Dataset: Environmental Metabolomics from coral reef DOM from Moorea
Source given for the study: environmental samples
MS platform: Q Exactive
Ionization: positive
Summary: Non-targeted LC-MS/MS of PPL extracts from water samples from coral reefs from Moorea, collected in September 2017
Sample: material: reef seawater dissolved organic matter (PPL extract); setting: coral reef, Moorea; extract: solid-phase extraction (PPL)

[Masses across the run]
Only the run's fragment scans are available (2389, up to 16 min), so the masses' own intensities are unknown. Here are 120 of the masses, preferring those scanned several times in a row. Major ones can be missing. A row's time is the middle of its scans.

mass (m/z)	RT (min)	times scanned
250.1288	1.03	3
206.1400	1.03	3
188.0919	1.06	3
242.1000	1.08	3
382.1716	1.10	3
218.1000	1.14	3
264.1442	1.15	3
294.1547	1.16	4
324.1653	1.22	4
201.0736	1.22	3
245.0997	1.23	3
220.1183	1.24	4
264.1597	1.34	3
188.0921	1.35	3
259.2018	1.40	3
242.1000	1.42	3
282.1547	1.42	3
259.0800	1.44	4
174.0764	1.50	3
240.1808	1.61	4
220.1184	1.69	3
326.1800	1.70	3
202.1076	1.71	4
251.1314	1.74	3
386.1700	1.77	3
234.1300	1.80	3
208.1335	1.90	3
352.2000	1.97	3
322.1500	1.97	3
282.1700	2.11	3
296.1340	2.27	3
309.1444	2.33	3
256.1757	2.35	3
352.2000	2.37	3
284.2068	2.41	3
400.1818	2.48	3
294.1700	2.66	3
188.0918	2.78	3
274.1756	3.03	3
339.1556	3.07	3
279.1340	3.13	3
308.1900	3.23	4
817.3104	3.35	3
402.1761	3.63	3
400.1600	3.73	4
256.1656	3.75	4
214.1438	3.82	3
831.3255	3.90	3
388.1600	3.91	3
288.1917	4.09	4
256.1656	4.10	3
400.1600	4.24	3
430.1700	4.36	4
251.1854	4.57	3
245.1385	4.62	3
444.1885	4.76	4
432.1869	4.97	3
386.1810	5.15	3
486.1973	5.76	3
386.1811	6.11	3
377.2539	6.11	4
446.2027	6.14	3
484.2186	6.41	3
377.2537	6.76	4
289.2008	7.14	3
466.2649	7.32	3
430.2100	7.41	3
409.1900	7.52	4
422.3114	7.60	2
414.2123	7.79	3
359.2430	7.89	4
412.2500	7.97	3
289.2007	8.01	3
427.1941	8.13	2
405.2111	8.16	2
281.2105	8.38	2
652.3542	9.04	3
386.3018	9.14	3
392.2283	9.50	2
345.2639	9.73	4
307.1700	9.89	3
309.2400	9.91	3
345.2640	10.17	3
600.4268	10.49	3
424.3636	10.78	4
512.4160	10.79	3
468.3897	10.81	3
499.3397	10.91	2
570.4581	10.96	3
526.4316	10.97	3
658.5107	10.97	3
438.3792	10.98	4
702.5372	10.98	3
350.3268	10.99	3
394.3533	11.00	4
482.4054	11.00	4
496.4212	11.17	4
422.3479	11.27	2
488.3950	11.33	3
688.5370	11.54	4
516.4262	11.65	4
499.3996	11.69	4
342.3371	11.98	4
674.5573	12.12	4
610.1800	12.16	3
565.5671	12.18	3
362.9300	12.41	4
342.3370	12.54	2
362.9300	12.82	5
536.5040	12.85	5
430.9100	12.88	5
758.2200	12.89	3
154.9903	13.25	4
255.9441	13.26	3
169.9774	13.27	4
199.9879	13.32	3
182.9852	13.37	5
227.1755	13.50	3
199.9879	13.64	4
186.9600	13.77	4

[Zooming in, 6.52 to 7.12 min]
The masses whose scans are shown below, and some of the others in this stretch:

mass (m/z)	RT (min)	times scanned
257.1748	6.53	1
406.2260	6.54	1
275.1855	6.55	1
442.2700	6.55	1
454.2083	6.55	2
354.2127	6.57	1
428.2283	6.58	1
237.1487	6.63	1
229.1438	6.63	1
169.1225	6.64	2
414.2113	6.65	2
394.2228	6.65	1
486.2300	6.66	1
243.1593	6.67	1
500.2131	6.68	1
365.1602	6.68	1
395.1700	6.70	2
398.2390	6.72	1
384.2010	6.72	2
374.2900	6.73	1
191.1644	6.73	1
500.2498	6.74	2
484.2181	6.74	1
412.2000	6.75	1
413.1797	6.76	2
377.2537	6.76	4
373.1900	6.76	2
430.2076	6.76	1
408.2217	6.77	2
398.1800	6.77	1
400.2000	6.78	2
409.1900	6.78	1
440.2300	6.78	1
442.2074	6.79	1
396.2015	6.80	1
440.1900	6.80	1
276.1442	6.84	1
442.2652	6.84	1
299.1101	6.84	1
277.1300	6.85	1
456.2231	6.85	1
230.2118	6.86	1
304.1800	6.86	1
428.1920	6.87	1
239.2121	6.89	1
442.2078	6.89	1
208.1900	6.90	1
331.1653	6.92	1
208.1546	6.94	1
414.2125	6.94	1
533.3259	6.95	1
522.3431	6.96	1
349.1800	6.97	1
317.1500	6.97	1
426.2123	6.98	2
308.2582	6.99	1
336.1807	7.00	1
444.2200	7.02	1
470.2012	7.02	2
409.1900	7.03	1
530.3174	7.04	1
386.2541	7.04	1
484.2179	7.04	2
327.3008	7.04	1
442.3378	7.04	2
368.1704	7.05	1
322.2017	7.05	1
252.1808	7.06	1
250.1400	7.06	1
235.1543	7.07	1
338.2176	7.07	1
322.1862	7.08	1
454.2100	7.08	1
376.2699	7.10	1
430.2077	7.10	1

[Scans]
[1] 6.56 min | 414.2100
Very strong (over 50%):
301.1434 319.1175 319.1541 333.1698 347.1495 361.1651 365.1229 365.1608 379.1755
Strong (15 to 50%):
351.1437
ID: Formula: undetermined. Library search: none.

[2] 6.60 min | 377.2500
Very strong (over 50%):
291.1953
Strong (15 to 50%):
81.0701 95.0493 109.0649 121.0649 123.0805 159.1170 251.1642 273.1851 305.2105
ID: Low-mass fragments fit 123.0805 C8H11O+, 121.0649 C8H9O+, 109.0649 C7H9O+, 95.0493 C6H7O+, 81.0701 C6H9+. Formula: undetermined. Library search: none.

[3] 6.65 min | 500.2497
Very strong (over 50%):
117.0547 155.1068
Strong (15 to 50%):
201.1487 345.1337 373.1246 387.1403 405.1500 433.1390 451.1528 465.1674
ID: Tentative composition C24H38NO10+. The call may need more than this one scan.

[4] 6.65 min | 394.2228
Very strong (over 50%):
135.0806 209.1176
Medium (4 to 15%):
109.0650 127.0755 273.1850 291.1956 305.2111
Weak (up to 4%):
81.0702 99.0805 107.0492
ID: [M+NH4]+ of C21H28O6; probably Bisphenol A bis(2,3-dihydroxypropyl) ether, CC(C)(c1ccc(OCC(O)CO)cc1)c1ccc(OCC(O)CO)cc1 or a near isomer. (p = 0.87). Likely class: Benzene and substituted derivatives.
Candidates for C21H28O6 [M+NH4]+, with the chance of each: Bisphenol A bis(2,3-dihydroxypropyl) ether, CC(C)(c1ccc(OCC(O)CO)cc1)c1ccc(OCC(O)CO)cc1 0.41; none of these 0.59

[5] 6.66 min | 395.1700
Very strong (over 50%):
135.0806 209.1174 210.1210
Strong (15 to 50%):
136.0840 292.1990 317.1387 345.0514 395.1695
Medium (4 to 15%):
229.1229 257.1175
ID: C20H27O8+; most likely C20H26O8 as [M+H]+. No structure assigned. (p = 0.89)

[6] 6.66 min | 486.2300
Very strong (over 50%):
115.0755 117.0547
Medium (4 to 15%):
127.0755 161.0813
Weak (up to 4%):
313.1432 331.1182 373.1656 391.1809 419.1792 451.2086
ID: Low-mass fragments fit 161.0813 C7H13O4+, 127.0755 C7H11O2+, 117.0547 C5H9O3+, 115.0755 C6H11O2+. Formula: undetermined. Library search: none.

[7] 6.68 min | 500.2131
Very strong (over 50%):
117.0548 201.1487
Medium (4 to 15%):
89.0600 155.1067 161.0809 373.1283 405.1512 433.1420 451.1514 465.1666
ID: C23H34NO11+; most likely C23H30O11 as [M+NH4]+. No structure assigned. (p = 0.71).
Candidates for C23H30O11 [M+NH4]+, with the chance of each: COC(=O)C12OCC34C(CC5C(C)CC(=O)C(O)C5(C)C3C(O)C1O)OC(=O)C(OC(C)=O)C24 0.18; COC(=O)C12OCC34C(CC5C(C)=CC(O)C(O)C5(C)C3C(O)C1O)OC(=O)C(OC(C)=O)C24 0.11; C=C(C)C1CC2OC(=O)C(OC(C)=O)C3C4(C(=O)OC)OCC23C(C(O)C4O)C1(C)CC(=O)O 0.04; none of these 0.67

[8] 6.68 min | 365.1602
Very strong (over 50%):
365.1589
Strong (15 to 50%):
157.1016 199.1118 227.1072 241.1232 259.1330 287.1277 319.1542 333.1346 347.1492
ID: Neutral losses: H2O to 347.1492, CH4O to 333.1346, CH2O2 to 319.1542. C19H25O7+; most likely C19H24O7 as [M+H]+. No structure assigned. (p = 0.85)

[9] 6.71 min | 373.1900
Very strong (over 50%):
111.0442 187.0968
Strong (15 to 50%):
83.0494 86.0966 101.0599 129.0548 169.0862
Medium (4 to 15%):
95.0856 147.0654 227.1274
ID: The ion at 187.0968 would be the monomer if this is a proton-bound dimer. Low-mass fragments fit 169.0862 C9H13O3+, 129.0548 C6H9O3+, 111.0442 C6H7O2+, 101.0599 C5H9O2+, 86.0966 C5H12N+. Formula: undetermined. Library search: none.

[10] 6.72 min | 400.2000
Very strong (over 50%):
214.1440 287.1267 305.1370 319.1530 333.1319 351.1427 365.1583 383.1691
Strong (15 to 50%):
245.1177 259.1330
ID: Formula: undetermined. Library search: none.

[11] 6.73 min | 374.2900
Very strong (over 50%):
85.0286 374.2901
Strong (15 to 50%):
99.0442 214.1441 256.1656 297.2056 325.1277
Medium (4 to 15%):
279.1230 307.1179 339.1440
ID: Tentatively the lipid CAR 13:0;O (C20H39NO5, [M+H]+). (p = 0.68)

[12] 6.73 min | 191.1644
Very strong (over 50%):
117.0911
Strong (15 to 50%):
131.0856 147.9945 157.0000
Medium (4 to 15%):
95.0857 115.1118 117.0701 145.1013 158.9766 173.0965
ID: C10H23O3+; most likely C10H22O3 as [M+H]+. No structure assigned. (p = 0.92)

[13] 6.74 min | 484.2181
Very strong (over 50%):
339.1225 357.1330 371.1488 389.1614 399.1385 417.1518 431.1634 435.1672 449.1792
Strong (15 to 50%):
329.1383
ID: C23H34NO10+; most likely C23H30O10 as [M+NH4]+. No structure assigned. (p = 0.94)

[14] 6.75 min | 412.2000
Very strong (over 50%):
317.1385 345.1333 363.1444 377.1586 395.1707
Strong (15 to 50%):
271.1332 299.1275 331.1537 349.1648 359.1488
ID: Formula: undetermined. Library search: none.

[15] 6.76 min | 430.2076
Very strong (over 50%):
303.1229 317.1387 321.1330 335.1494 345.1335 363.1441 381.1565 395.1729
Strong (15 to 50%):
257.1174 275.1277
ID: C20H32NO9+; most likely C20H28O9 as [M+NH4]+. No structure assigned. (p = 0.99)

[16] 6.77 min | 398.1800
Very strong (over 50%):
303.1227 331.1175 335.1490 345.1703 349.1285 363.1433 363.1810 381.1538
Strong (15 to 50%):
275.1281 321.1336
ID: C19H28NO8+; most likely C19H24O8 as [M+NH4]+. No structure assigned. (p = 0.98)

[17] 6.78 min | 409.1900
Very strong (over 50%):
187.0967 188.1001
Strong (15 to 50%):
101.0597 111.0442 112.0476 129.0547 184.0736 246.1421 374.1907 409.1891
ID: Probably not a sample metabolite as such: calcium adduct ion, CaC17H36NO5Cl+. This scan alone may not settle the call. (p = 0.79)

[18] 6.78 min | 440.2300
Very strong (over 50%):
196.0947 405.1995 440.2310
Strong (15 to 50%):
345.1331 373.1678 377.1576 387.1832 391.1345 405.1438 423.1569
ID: Formula: undetermined. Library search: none.

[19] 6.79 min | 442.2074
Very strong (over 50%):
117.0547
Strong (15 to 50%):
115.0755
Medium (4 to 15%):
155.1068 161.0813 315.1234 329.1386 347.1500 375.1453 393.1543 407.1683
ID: C21H32NO9+; most likely C21H28O9 as [M+NH4]+. No structure assigned. (p = 0.94)

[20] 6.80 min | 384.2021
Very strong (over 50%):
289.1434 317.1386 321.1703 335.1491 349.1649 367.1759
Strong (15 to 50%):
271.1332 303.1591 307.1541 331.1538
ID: C19H30NO7+; most likely C19H26O7 as [M+NH4]+. No structure assigned. (p = 0.99)

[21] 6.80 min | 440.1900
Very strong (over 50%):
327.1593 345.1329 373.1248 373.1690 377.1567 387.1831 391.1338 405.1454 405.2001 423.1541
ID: The ion is C21H30NO9+. (p = 0.99)

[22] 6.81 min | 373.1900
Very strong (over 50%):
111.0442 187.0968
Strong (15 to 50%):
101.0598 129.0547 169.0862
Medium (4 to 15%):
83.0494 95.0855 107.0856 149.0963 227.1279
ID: The ion at 187.0968 would be the monomer if this is a proton-bound dimer. Low-mass fragments fit 169.0862 C9H13O3+, 129.0547 C6H9O3+, 111.0442 C6H7O2+, 101.0598 C5H9O2+, 83.0494 C5H7O+. Formula: undetermined. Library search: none.

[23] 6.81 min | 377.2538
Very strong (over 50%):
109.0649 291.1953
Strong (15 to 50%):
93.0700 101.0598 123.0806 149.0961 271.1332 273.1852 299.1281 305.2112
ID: C19H37O7+; most likely C19H36O7 as [M+H]+. No structure assigned. (p = 0.92) Likely class: Fatty Acyls. This scan alone may not settle the call.

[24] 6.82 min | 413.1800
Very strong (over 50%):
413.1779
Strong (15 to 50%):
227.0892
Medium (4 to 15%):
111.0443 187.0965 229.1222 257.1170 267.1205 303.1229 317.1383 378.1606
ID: Comes out with scan 15, and together they fit one molecule, C20H28O9, as [M+NH4]+ there and [M+H]+ here. Going by this scan only: Low-mass fragments fit 111.0443 C6H7O2+. Formula: undetermined. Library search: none.

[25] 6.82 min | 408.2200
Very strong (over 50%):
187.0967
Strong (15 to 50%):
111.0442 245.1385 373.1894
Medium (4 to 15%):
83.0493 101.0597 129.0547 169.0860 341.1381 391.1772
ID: Low-mass fragments fit 129.0547 C6H9O3+, 111.0442 C6H7O2+, 101.0597 C5H9O2+, 83.0493 C5H7O+. Formula: undetermined. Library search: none.

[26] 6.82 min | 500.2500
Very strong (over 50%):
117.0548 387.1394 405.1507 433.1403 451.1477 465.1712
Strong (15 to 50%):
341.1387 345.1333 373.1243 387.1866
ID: Tentative composition C24H38NO10+. The call may need more than this one scan. Much of the strong signal is not assigned to this ion.

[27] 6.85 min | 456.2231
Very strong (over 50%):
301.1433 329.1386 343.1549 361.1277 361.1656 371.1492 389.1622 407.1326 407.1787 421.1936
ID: C22H34NO9+; most likely C22H30O9 as [M+NH4]+. No structure assigned.

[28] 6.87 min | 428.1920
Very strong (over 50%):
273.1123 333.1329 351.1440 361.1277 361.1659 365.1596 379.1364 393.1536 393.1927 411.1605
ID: C20H30NO9+; most likely C20H26O9 as [M+NH4]+. No structure assigned. (p = 0.94)

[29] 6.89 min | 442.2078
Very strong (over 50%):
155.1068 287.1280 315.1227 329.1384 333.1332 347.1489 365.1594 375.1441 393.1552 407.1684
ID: C21H32NO9+; most likely C21H28O9 as [M+NH4]+. No structure assigned. (p = 0.98)

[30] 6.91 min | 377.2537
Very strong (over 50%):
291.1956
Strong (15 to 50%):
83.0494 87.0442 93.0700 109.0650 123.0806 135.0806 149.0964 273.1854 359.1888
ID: Low-mass fragments fit 149.0964 C10H13O+, 135.0806 C9H11O+, 123.0806 C8H11O+, 109.0650 C7H9O+, 83.0494 C5H7O+. Candidate ion formulas, none certain: C19H37O7+ 0.75. The first would be C19H36O7 as [M+H]+. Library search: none.

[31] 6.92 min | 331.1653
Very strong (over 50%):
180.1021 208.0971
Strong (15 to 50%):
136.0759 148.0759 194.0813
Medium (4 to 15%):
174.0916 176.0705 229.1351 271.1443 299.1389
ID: The ion is C18H23N2O4+. (p = 1.00)

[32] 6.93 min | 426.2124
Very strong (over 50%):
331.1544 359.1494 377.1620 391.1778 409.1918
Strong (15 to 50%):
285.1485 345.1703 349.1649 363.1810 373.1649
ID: C21H32NO8+; most likely C21H28O8 as [M+NH4]+. No structure assigned. (p = 0.97)

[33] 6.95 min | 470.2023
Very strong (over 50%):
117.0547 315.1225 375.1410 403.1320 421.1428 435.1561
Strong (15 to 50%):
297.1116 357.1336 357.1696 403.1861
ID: C22H32NO10+; most likely C22H28O10 as [M+NH4]+. No structure assigned.

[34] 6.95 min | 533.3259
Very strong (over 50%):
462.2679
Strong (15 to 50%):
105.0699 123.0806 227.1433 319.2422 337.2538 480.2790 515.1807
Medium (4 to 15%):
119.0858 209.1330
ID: [M+NH4]+ of C26H45NO7S: Taurocholic acid, CC(CCC(=O)NCCS(=O)(=O)O)C1CCC2C3C(O)CC4CC(O)CCC4(C)C3CC(O)C12C, or an isomer much like it. (p = 0.93).
Candidates for C26H45NO7S [M+NH4]+, with the chance of each: Taurocholic acid, CC(CCC(=O)NCCS(=O)(=O)O)C1CCC2C3C(O)CC4CC(O)CCC4(C)C3CC(O)C12C 0.14; CC(CCC(=O)NCCS(=O)(=O)O)C1CCC2C3(O)CCC4CC(O)CCC4(C)C3CC(O)C12C 0.06; none of these 0.80

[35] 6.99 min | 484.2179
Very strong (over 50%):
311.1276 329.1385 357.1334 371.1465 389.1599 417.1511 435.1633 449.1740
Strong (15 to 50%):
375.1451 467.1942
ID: C23H34NO10+; most likely C23H30O10 as [M+NH4]+. No structure assigned.

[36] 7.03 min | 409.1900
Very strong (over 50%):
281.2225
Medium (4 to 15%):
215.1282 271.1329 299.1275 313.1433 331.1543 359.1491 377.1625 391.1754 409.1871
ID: Probably not a sample metabolite as such: calcium adduct ion, CaC17H36NO5Cl+. (p = 0.64)

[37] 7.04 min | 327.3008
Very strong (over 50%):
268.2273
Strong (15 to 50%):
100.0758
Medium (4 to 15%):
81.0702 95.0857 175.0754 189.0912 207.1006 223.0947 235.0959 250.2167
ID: Neutral losses: C3H9N to 268.2273. Tentative composition C19H39N2O2+. (p = 0.83)

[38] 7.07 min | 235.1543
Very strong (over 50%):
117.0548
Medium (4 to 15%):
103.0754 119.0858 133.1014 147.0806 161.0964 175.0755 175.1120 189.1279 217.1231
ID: C11H23O5+; most likely C11H22O5 as [M+H]+. No structure assigned. (p = 0.97)

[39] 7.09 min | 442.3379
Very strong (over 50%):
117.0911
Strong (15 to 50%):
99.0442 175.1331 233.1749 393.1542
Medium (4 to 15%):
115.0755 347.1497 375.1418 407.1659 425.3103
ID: Neutral losses: NH3 to 425.3103. [M+NH4]+ of C21H44O8; probably PPG (7), CC(O)COC(C)COC(C)COC(C)COC(C)COC(C)COC(C)CO or a near isomer. (p = 0.77). Likely class: Organooxygen compounds.
Candidates for C21H44O8 [M+NH4]+, with the chance of each: PPG (7), CC(O)COC(C)COC(C)COC(C)COC(C)COC(C)COC(C)CO 0.10; none of these 0.90

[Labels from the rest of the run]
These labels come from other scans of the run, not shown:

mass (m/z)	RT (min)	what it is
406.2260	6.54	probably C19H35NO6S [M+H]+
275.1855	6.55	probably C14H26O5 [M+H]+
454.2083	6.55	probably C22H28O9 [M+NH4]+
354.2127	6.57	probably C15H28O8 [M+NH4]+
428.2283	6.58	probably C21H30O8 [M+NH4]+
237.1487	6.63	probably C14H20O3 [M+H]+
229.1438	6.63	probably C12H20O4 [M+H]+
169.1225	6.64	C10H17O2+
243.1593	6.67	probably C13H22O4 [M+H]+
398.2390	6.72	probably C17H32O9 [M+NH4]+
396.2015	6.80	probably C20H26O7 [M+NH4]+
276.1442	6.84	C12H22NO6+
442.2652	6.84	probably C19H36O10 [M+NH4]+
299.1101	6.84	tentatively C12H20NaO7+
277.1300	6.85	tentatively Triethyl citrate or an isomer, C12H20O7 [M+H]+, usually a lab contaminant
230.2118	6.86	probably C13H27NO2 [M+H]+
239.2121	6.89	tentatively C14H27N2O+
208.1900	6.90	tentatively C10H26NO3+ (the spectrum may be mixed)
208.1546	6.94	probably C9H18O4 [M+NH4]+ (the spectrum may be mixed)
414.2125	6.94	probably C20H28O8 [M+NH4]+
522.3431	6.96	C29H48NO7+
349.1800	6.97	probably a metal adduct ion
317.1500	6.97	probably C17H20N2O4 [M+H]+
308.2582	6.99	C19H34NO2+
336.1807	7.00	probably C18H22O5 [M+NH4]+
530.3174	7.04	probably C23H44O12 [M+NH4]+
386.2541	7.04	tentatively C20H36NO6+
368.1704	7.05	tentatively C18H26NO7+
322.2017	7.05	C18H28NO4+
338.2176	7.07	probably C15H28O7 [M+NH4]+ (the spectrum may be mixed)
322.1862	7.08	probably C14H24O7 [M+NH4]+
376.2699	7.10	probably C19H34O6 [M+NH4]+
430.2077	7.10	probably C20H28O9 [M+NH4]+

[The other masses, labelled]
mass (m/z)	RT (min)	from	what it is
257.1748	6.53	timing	probably [M+H-H2O]+ of the molecule that gives 275.1855 (C14H26O5)
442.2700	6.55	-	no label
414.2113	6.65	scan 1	no label
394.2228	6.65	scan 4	likely Bisphenol A bis(2,3-dihydroxypropyl) ether or an isomer, C21H28O6 [M+NH4]+, usually a lab contaminant
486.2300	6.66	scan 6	no label
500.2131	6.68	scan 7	probably C23H30O11 [M+NH4]+
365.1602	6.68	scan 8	probably C19H24O7 [M+H]+
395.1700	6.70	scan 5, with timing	probably [M+H-H2O]+ of the molecule that gives 430.2076 (C20H28O9)
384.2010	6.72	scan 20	probably C19H26O7 [M+NH4]+
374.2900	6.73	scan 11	tentatively CAR 13:0;O, C20H39NO5 [M+H]+
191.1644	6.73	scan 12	probably C10H22O3 [M+H]+
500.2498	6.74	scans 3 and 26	tentatively C24H38NO10+
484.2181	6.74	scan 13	probably C23H30O10 [M+NH4]+
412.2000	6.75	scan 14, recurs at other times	no label (perhaps background, or a peak's tail)
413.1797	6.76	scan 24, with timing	probably [M+H]+ of the molecule that gives 430.2076 (C20H28O9)
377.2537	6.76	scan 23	probably C19H36O7 [M+H]+
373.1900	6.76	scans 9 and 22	no label
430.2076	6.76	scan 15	probably C20H28O9 [M+NH4]+
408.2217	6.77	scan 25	no label
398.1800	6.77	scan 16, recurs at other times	probably C19H24O8 [M+NH4]+ (perhaps background, or a peak's tail)
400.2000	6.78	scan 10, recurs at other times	no label (perhaps background, or a peak's tail)
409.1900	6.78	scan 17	probably a calcium adduct ion
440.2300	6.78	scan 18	no label
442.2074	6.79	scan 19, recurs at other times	probably C21H28O9 [M+NH4]+ (perhaps background, or a peak's tail)
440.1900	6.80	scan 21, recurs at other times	C21H30NO9+ (perhaps background, or a peak's tail)
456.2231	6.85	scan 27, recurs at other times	probably C22H30O9 [M+NH4]+ (perhaps background, or a peak's tail)
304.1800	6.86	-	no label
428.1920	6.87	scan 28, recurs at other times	probably C20H26O9 [M+NH4]+ (perhaps background, or a peak's tail)
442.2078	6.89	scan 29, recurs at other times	probably C21H28O9 [M+NH4]+ (perhaps background, or a peak's tail)
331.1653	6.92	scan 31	C18H23N2O4+
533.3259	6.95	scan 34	Taurocholic acid or an isomer, C26H45NO7S [M+NH4]+
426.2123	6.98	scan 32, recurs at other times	probably C21H28O8 [M+NH4]+ (perhaps background, or a peak's tail)
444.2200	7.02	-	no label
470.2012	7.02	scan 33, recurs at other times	probably C22H28O10 [M+NH4]+ (perhaps background, or a peak's tail)
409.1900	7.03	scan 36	probably a calcium adduct ion
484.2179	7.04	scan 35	probably C23H30O10 [M+NH4]+
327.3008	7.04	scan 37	tentatively C19H39N2O2+
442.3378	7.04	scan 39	likely PPG (7) or an isomer, C21H44O8 [M+NH4]+, usually a lab contaminant
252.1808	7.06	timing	probably [M+NH4]+ of the molecule that gives 235.1543 (C11H22O5)
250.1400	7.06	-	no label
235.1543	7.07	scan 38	probably C11H22O5 [M+H]+
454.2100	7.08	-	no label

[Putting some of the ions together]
- At 6.55 min, 2 masses probably come from one molecule, C14H26O5: 275.1855 [M+H]+ and 257.1748 [M+H-H2O]+.
- At 6.76 min, 3 masses probably come from one molecule, C20H28O9: 430.2076 [M+NH4]+, 413.1797 [M+H]+ and 395.1700 [M+H-H2O]+.
- At 7.07 min, 2 masses probably come from one molecule, C11H22O5: 235.1543 [M+H]+ and 252.1808 [M+NH4]+.